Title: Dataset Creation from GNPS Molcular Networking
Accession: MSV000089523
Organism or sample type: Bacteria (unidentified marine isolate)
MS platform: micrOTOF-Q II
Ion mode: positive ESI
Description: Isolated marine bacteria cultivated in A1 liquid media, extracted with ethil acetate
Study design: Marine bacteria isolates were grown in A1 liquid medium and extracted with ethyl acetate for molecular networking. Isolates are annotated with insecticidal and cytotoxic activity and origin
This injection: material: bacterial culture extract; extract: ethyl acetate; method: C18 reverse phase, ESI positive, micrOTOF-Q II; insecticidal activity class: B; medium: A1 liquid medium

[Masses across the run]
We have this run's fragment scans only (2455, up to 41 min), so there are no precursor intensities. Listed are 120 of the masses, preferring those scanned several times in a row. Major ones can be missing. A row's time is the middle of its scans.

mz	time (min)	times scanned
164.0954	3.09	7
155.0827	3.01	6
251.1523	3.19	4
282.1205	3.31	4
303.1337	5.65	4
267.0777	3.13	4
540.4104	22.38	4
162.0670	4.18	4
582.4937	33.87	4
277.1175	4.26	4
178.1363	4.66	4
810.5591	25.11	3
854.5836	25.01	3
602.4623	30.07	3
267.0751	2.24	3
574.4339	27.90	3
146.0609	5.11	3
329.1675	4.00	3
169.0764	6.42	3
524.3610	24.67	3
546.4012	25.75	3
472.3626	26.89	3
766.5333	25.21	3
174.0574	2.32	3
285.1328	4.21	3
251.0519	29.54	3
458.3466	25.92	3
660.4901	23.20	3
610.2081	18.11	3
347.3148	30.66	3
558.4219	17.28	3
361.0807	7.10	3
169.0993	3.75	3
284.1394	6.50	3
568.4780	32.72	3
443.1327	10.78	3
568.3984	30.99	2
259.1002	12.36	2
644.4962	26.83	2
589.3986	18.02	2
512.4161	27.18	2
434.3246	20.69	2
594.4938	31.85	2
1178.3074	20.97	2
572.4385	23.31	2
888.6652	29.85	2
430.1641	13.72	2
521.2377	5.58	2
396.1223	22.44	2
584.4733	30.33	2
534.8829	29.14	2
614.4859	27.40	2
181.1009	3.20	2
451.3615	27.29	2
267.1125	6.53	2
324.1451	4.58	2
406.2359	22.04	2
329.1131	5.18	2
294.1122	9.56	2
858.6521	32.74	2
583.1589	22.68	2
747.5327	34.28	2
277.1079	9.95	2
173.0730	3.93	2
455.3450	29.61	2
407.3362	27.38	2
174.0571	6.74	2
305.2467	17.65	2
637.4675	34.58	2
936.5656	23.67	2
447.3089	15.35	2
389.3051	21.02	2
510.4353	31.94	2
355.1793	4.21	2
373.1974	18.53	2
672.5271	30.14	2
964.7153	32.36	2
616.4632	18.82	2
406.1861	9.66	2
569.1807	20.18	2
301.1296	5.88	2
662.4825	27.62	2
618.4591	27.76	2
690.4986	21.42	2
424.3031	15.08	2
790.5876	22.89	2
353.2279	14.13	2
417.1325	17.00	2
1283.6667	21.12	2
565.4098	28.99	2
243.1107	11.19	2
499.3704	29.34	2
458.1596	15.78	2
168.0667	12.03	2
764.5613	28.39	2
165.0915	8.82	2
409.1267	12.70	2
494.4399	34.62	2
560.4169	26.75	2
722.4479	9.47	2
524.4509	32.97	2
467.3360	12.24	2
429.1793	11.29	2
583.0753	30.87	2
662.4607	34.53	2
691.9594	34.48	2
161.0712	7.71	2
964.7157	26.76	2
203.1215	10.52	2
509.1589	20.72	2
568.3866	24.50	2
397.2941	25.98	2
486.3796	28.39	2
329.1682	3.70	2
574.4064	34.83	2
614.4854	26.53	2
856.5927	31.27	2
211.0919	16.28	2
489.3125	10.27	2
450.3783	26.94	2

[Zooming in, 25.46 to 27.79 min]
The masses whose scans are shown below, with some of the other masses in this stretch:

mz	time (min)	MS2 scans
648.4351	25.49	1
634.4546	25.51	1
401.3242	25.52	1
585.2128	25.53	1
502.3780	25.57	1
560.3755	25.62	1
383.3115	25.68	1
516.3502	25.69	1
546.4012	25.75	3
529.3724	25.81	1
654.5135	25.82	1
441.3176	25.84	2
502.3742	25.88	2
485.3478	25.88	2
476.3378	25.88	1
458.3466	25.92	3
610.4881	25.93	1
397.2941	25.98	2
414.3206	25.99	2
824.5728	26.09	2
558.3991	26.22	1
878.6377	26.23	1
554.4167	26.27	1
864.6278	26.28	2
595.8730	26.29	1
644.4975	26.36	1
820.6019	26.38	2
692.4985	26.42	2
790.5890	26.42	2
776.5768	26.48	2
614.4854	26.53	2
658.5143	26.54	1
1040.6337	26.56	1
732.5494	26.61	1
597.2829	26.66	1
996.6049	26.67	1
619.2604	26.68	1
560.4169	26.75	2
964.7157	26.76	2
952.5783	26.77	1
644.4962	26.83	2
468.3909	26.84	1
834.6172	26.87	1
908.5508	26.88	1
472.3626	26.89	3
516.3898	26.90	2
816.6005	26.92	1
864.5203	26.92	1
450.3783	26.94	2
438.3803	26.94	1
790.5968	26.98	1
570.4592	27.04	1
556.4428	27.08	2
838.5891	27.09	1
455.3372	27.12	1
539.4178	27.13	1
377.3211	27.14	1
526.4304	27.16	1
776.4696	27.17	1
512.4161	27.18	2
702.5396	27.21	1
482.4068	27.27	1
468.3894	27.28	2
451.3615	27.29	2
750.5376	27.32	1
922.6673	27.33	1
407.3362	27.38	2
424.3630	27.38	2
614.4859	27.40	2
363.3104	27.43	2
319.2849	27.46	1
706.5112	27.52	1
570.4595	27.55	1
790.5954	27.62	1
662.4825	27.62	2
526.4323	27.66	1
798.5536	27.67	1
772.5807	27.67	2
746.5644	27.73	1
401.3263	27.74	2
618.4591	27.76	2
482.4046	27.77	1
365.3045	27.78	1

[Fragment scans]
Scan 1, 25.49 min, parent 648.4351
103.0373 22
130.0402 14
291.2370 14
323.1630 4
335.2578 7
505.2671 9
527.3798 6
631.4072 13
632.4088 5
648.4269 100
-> Best ion formula, uncertain: C33H62NO11+. The call may need more than this one scan.
Peak assignments: 103.0373 C4H7O3+; 323.1630 C21H23O3+; 335.2578 C21H35O3+; 505.2671 C24H41O11+; 527.3798 C26H55O10+; 631.4072 C33H59O11+ (loss of NH3)

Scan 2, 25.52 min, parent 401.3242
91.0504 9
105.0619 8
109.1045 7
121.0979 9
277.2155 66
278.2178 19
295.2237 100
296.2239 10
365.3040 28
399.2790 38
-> Losses from the precursor: 2 H2O to 365.3040.

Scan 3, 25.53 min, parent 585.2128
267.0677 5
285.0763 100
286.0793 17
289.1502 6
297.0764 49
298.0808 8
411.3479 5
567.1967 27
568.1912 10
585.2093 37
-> Losses from the precursor: H2O to 567.1967. Candidate ion formulas, none certain: C22H37N2O16+, score 0.08.

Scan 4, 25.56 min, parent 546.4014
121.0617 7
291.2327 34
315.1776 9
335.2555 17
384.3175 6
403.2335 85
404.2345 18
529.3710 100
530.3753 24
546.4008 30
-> Likely formula C29H52O8 ([M+NH4]+, ion C29H56NO8+).
Peak assignments: 291.2327 C19H31O2+; 315.1776 C16H27O6+; 403.2335 C20H35O8+; 529.3710 C29H53O8+ (loss of NH3); 546.4008 C29H56NO8+ (precursor)
Candidates for C29H52O8 [M+NH4]+, with the chance of each: CCCCCCC(C)(C)c1ccc(OCCOCCOCCOCCOCCOCCOCCO)cc1, p=8%; CCCCCCCCCc1ccc(OCCOCCOCCOCCOCCOCCOCCO)cc1, p=5%; not listed, p=87%

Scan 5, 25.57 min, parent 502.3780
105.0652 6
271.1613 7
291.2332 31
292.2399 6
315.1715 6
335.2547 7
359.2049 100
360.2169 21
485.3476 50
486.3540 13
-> Likely formula C27H48O7 ([M+NH4]+, ion C27H52NO7+).
Peak assignments: 359.2049 C18H31O7+; 485.3476 C27H49O7+ (loss of NH3)
Candidates for C27H48O7 [M+NH4]+, with the chance of each: CCCCCCC(C)(C)c1ccc(OCCOCCOCCOCCOCCOCCO)cc1, p=16%; CCCCCCCCCc1ccc(OCCOCCOCCOCCOCCOCCO)cc1, p=4%; not listed, p=80%

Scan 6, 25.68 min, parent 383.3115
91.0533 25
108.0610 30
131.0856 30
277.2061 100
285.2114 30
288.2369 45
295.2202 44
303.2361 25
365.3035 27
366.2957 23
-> Small ions: 131.0856 C10H11+.

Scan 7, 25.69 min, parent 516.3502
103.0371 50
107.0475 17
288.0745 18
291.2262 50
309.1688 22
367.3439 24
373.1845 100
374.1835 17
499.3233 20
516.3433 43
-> Losses from the precursor: NH3 to 499.3233. Small ions: 103.0371 C4H7O3+.

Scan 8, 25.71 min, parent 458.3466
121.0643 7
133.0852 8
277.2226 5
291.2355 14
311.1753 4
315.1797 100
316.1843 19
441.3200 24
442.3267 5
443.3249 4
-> Likely formula C25H44O6 ([M+NH4]+, ion C25H48NO6+).
Peak assignments: 121.0643 C8H9O+; 315.1797 C16H27O6+; 441.3200 C25H45O6+ (loss of NH3)
Candidates for C25H44O6 [M+NH4]+, with the chance of each: CCCCCCC(C)(C)c1ccc(OCCOCCOCCOCCOCCO)cc1, p=26%; CCCCCCCCCc1ccc(OCCOCCOCCOCCOCCO)cc1, p=11%; CCCCCC(C)(CC)c1ccc(OCCOCCOCCOCCOCCO)cc1, p=4%; not listed, p=59%

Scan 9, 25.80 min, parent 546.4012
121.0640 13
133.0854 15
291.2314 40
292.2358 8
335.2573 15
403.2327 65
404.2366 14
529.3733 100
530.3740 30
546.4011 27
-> Likely formula C29H52O8 ([M+NH4]+, ion C29H56NO8+).
Peak assignments: 121.0640 C8H9O+; 291.2314 C19H31O2+; 403.2327 C20H35O8+; 529.3733 C29H53O8+ (loss of NH3); 546.4011 C29H56NO8+ (precursor)
Candidates for C29H52O8 [M+NH4]+, with the chance of each: CCCCCCC(C)(C)c1ccc(OCCOCCOCCOCCOCCOCCOCCO)cc1, p=8%; CCCCCCCCCc1ccc(OCCOCCOCCOCCOCCOCCOCCO)cc1, p=5%; not listed, p=87%

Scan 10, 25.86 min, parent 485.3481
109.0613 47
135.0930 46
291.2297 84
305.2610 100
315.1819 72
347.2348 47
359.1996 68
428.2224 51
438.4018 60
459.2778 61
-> Composition C27H49O7+; not identified further. This ion alone may not settle the call. Much of the strong signal is not assigned to this ion.

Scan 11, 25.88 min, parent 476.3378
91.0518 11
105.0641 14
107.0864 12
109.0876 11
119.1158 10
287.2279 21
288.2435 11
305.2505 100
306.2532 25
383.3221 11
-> Small ions: 119.1158 C5H15N2O+, 107.0864 C8H11+, 105.0641 C3H9N2O2+.

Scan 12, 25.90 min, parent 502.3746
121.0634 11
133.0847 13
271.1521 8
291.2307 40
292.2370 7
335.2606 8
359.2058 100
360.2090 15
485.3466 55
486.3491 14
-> Likely formula C27H48O7 ([M+NH4]+, ion C27H52NO7+).
Peak assignments: 121.0634 C8H9O+; 271.1521 C14H23O5+; 359.2058 C18H31O7+; 485.3466 C27H49O7+ (loss of NH3)
Candidates for C27H48O7 [M+NH4]+, with the chance of each: CCCCCCC(C)(C)c1ccc(OCCOCCOCCOCCOCCOCCO)cc1, p=16%; CCCCCCCCCc1ccc(OCCOCCOCCOCCOCCOCCO)cc1, p=4%; not listed, p=80%

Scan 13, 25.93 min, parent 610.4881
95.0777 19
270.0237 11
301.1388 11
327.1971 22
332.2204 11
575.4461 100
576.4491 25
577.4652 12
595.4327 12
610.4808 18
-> Losses from the precursor: H2O + NH3 to 575.4461.

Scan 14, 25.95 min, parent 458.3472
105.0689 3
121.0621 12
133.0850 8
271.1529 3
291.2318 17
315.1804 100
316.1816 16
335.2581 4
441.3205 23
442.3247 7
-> Likely formula C25H44O6 ([M+NH4]+, ion C25H48NO6+).
Peak assignments: 315.1804 C16H27O6+; 441.3205 C25H45O6+ (loss of NH3)
Candidates for C25H44O6 [M+NH4]+, with the chance of each: CCCCCCC(C)(C)c1ccc(OCCOCCOCCOCCOCCO)cc1, p=26%; CCCCCCCCCc1ccc(OCCOCCOCCOCCOCCO)cc1, p=11%; CCCCCC(C)(CC)c1ccc(OCCOCCOCCOCCOCCO)cc1, p=4%; not listed, p=59%

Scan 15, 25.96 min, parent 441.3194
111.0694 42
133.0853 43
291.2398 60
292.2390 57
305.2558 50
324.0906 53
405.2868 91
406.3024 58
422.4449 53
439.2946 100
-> This mass peaks at the same time as that of scan 8, and the two masses fit one molecule, C25H44O6, as [M+NH4]+ there and [M+H]+ here. So this ion is probably C25H45O6+.

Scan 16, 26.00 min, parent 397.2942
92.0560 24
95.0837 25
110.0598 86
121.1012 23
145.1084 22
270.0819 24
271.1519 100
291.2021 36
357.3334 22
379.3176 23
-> Composition C23H41O5+; not identified further. This ion alone may not settle the call.

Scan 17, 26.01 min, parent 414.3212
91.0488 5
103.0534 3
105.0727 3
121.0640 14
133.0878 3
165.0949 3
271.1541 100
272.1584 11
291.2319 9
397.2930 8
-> Tentatively CCCCCCC(C)(C)c1ccc(OCCOCCOCCOCCO)cc1 or a related isomer (C23H40O5, [M+NH4]+).
Peak assignments: 121.0640 C8H9O+; 271.1541 C14H23O5+; 397.2930 C23H41O5+ (loss of NH3)
Candidates for C23H40O5 [M+NH4]+, with the chance of each: CCCCCCC(C)(C)c1ccc(OCCOCCOCCOCCO)cc1, p=41%; not listed, p=59%

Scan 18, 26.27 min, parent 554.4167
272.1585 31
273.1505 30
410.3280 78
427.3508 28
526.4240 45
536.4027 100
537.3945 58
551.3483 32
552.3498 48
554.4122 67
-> Losses from the precursor: H2O to 536.4027. Candidate ion formulas, none certain: C28H61NO7P+, score 0.61. The first would be C28H60NO7P as [M+H]+. If C28H61NO7P+: fragments: 537.3945 C28H58O7P+, 536.4027 C28H59NO6P+, 526.4240 C27H61NO6P+, 272.1585 C10H27NO5P+.

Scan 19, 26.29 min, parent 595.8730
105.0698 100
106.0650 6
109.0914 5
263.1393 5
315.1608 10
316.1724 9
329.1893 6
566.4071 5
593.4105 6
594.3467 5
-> Small ions: 106.0650 C7H8N+, 105.0698 C8H9+.

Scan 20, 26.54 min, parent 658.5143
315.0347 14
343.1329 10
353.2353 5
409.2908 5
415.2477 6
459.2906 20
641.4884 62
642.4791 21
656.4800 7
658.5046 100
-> Best ion formula, uncertain: C33H72NO11+. The call may need more than this one scan.

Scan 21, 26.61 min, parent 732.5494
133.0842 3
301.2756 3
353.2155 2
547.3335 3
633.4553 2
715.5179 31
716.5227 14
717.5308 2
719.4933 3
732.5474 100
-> Losses from the precursor: NH3 to 715.5179. Candidate ion formulas, none certain: C40H79NO8P+, score 0.18.

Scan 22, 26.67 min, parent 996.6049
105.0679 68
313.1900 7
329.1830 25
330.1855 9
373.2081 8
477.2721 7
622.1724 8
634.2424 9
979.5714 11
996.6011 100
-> Losses from the precursor: NH3 to 979.5714.

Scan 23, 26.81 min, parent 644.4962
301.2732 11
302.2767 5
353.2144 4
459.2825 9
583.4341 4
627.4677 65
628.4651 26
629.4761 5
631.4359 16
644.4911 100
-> Best ion formula, uncertain: C32H70NO11+.
Peak assignments: 301.2732 C18H37O3+; 353.2144 C16H33O8+; 459.2825 C20H43O11+; 583.4341 C30H63O10+ (loss of C2H7NO); 627.4677 C32H67O11+ (loss of NH3); 628.4651 C31H66NO11+ (loss of CH4); 644.4911 C32H70NO11+ (precursor)

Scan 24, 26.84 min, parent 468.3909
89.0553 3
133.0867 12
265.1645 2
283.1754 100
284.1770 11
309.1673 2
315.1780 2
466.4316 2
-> Likely formula C24H50O7 ([M+NH4]+, ion C24H54NO7+).
Peak assignments: 283.1754 C12H27O7+
Candidates for C24H50O7 [M+NH4]+, with the chance of each: Hexaethylene glycol monododecyl ether, CCCCCCCCCCCCOCCOCCOCCOCCOCCOCCO, p=38%; CCCCCCCC(CCCC)OCCOCCOCCOCCOCCOCCO, p=6%; CC(C)CC(C)CC(CC(C)C)OCCOCCOCCOCCOCCOCCO, p=4%; CC(C)CC(C)CC(OCCOCCOCCOCCOCCOCCO)C(C)(C)C, p=4%; not listed, p=48%

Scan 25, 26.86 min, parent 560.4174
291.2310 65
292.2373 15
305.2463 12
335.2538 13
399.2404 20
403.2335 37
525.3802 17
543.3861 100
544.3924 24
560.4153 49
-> Likely formula C30H54O8 ([M+NH4]+, ion C30H58NO8+).
Peak assignments: 291.2310 C19H31O2+; 305.2463 C20H33O2+; 403.2335 C20H35O8+; 525.3802 C30H53O7+ (loss of H2O + NH3); 543.3861 C30H55O8+ (loss of NH3); 560.4153 C30H58NO8+ (precursor)

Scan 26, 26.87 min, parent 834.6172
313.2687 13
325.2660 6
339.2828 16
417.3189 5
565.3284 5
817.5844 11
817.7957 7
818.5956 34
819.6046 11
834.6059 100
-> Losses from the precursor: NH3 to 817.5844.

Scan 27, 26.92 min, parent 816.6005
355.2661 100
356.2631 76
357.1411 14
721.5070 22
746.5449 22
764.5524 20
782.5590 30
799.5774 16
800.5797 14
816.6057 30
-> Best ion formula, uncertain: C48H82NO9+.

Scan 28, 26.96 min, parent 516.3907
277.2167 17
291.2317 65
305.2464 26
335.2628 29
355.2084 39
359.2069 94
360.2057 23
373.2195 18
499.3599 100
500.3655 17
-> Best ion formula, uncertain: C28H54NO7+.
Peak assignments: 277.2167 C18H29O2+; 359.2069 C18H31O7+; 373.2195 C19H33O7+; 499.3599 C28H51O7+ (loss of NH3)

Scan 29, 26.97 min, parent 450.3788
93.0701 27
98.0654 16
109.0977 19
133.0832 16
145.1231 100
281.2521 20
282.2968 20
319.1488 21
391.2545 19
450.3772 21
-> Small ions: 145.1231 C8H17O2+, 93.0701 C7H9+.

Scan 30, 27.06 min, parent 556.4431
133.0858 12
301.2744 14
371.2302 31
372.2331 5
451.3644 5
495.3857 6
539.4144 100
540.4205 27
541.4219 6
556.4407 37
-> Tentatively Octaethylene glycol monododecyl ether, CCCCCCCCCCCCOCCOCCOCCOCCOCCOCCOCCOCCO or a related isomer (C28H58O9, [M+NH4]+). Class: Organooxygen compounds.
Peak assignments: 133.0858 C6H13O3+; 301.2744 C18H37O3+; 495.3857 C26H55O8+ (loss of C2H7NO); 539.4144 C28H59O9+ (loss of NH3); 556.4407 C28H62NO9+ (precursor)

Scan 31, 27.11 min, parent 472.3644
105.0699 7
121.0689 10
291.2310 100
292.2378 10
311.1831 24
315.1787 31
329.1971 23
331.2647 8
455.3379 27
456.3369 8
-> Likely formula C26H46O6 ([M+NH4]+, ion C26H50NO6+). Much of the strong signal is not assigned to this ion.

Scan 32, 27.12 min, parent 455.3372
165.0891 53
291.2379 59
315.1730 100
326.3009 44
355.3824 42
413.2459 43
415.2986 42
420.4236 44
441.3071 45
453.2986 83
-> Best ion formula, uncertain: C26H47O6+. This ion alone may not settle the call. Much of the strong signal is not assigned to this ion.

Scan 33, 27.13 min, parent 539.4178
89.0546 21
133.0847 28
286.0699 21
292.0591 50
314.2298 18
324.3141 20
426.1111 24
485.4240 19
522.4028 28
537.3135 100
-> Elutes with scan 30, and the two masses fit one molecule, C28H58O9, as [M+NH4]+ there and [M+H]+ here. That would make the ion C28H59O9+.

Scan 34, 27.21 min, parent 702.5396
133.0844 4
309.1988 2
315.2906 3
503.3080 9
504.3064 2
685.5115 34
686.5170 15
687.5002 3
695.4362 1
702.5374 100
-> Losses from the precursor: NH3 to 685.5115. Candidate ion formulas, none certain: C41H72N3O6+, score 0.34.

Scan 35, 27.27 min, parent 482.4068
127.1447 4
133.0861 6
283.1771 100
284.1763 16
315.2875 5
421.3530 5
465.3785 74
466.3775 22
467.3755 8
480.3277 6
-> Best ion formula, uncertain: C25H56NO7+. The call may need more than this one scan.

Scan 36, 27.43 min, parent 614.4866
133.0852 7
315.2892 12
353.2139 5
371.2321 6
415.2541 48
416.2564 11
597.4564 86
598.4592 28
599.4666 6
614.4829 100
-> Likely formula C31H64O10 ([M+NH4]+, ion C31H68NO10+).
Peak assignments: 133.0852 C6H13O3+; 315.2892 C19H39O3+; 415.2541 C18H39O10+; 597.4564 C31H65O10+ (loss of NH3); 614.4829 C31H68NO10+ (precursor)

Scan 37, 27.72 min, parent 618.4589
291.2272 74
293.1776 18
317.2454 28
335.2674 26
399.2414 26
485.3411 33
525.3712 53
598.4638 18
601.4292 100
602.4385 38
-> Best ion formula, uncertain: C33H64NO9+. This scan alone may not settle the call.
Peak assignments: 317.2454 C21H33O2+; 485.3411 C27H49O7+; 525.3712 C30H53O7+; 601.4292 C33H61O9+ (loss of NH3)

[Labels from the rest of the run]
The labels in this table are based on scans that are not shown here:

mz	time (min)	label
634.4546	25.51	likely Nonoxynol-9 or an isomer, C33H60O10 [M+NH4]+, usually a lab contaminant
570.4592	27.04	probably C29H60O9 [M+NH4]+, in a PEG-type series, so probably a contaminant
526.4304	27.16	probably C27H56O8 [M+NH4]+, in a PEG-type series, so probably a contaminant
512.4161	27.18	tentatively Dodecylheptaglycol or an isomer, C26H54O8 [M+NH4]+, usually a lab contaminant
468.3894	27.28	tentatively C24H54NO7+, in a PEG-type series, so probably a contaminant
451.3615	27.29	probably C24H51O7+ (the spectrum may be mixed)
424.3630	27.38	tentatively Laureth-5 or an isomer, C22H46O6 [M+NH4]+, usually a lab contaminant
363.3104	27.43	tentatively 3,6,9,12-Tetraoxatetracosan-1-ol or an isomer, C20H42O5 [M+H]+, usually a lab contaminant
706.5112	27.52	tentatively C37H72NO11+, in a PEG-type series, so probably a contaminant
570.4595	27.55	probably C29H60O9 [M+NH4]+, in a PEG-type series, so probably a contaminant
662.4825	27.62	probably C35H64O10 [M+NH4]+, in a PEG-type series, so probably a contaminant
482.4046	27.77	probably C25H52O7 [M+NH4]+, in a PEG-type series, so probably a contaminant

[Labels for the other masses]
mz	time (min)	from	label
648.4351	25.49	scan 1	tentatively C33H62NO11+
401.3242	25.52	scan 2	unknown
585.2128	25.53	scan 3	unknown
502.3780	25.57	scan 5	probably C27H48O7 [M+NH4]+
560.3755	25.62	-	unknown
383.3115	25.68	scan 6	unknown
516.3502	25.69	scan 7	unknown
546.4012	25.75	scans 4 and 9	probably C29H52O8 [M+NH4]+
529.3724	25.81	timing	probably [M+H]+ of the molecule that gives 546.4012 (C29H52O8)
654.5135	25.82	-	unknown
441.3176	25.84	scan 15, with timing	probably [M+H]+ of the molecule that gives 458.3466 (C25H44O6)
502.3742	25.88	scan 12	probably C27H48O7 [M+NH4]+
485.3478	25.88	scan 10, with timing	probably [M+H]+ of the molecule that gives 502.3742 (C27H48O7)
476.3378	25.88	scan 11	unknown
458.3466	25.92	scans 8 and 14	probably C25H44O6 [M+NH4]+
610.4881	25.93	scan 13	unknown
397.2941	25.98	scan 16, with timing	probably [M+H]+ of the molecule that gives 414.3206 (tentatively CCCCCCC(C)(C)c1ccc(OCCOCCOCCOCCO)cc1 or an isomer), usually a lab contaminant
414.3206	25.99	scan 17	tentatively CCCCCCC(C)(C)c1ccc(OCCOCCOCCOCCO)cc1 or an isomer, C23H40O5 [M+NH4]+, usually a lab contaminant
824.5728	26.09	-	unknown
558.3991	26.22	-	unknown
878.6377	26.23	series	probably an ethoxylated polymer, one of a series 44.026 Da apart in neutral mass
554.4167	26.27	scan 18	unknown
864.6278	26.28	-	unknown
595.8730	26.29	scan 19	unknown
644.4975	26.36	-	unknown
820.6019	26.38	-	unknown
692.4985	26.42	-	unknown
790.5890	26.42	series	probably an ethoxylated polymer, one of a series 44.026 Da apart in neutral mass
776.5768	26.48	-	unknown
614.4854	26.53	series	probably an ethoxylated polymer, one of a series 44.026 Da apart in neutral mass
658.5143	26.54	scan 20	tentatively C33H72NO11+, in a PEG-type series, so probably a contaminant
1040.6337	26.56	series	probably an ethoxylated polymer, one of a series 44.026 Da apart in neutral mass
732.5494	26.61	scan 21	unknown
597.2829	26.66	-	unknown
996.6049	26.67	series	probably an ethoxylated polymer, one of a series 44.026 Da apart in neutral mass
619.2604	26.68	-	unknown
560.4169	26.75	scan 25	probably C30H54O8 [M+NH4]+
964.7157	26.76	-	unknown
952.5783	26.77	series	probably an ethoxylated polymer, one of a series 44.026 Da apart in neutral mass
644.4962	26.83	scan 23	tentatively C32H70NO11+
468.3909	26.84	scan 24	probably C24H50O7 [M+NH4]+, in a PEG-type series, so probably a contaminant
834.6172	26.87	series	probably an ethoxylated polymer, one of a series 44.026 Da apart in neutral mass
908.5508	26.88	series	probably an ethoxylated polymer, one of a series 44.026 Da apart in neutral mass
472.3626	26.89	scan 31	probably C26H46O6 [M+NH4]+ (the spectrum may be mixed)
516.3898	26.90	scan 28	tentatively C28H54NO7+
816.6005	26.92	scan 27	tentatively C48H82NO9+
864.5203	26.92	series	probably an ethoxylated polymer, one of a series 44.026 Da apart in neutral mass
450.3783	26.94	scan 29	unknown
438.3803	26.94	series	probably an ethoxylated polymer, one of a series 44.026 Da apart in neutral mass
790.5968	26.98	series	probably an ethoxylated polymer, one of a series 44.026 Da apart in neutral mass
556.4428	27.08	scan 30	tentatively Octaethylene glycol monododecyl ether or an isomer, C28H58O9 [M+NH4]+, usually a lab contaminant
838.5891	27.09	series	probably an ethoxylated polymer, one of a series 44.026 Da apart in neutral mass
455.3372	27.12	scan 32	tentatively C26H47O6+ (the spectrum may be mixed)
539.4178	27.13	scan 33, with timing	probably [M+H]+ of the molecule that gives 556.4428 (tentatively Octaethylene glycol monododecyl ether or an isomer), usually a lab contaminant
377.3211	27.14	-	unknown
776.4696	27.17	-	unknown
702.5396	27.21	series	probably an ethoxylated polymer, one of a series 44.026 Da apart in neutral mass
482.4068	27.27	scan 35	tentatively C25H56NO7+, in a PEG-type series, so probably a contaminant
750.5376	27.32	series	probably an ethoxylated polymer, one of a series 44.026 Da apart in neutral mass
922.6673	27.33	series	probably an ethoxylated polymer, one of a series 44.026 Da apart in neutral mass
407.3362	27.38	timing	probably [M+H]+ of the molecule that gives 424.3630 (tentatively Laureth-5 or an isomer), usually a lab contaminant
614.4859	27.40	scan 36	probably C31H64O10 [M+NH4]+, in a PEG-type series, so probably a contaminant
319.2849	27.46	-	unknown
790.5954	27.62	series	probably an ethoxylated polymer, one of a series 44.026 Da apart in neutral mass
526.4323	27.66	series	probably an ethoxylated polymer, one of a series 44.026 Da apart in neutral mass
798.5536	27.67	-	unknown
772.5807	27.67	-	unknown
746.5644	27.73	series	probably an ethoxylated polymer, one of a series 44.026 Da apart in neutral mass
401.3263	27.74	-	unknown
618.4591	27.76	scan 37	tentatively C33H64NO9+, in a PEG-type series, so probably a contaminant
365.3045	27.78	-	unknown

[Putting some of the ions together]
- At 25.75 min, 2 masses probably come from one molecule, C29H52O8: 546.4012 [M+NH4]+ and 529.3724 [M+H]+.
- At 25.88 min, 2 masses probably come from one molecule, C27H48O7: 502.3742 [M+NH4]+ and 485.3478 [M+H]+.
- At 25.92 min, 2 masses probably come from one molecule, C25H44O6: 458.3466 [M+NH4]+ and 441.3176 [M+H]+.
- At 25.99 min, 2 masses probably come from one molecule, tentatively CCCCCCC(C)(C)c1ccc(OCCOCCOCCOCCO)cc1 or an isomer (C23H40O5), usually a lab contaminant: 414.3206 [M+NH4]+ and 397.2941 [M+H]+.
- At 27.08 min, 2 masses probably come from one molecule, tentatively Octaethylene glycol monododecyl ether or an isomer (C28H58O9), usually a lab contaminant: 556.4428 [M+NH4]+ and 539.4178 [M+H]+.
- At 27.38 min, 2 masses probably come from one molecule, tentatively Laureth-5 or an isomer (C22H46O6), usually a lab contaminant: 424.3630 [M+NH4]+ and 407.3362 [M+H]+.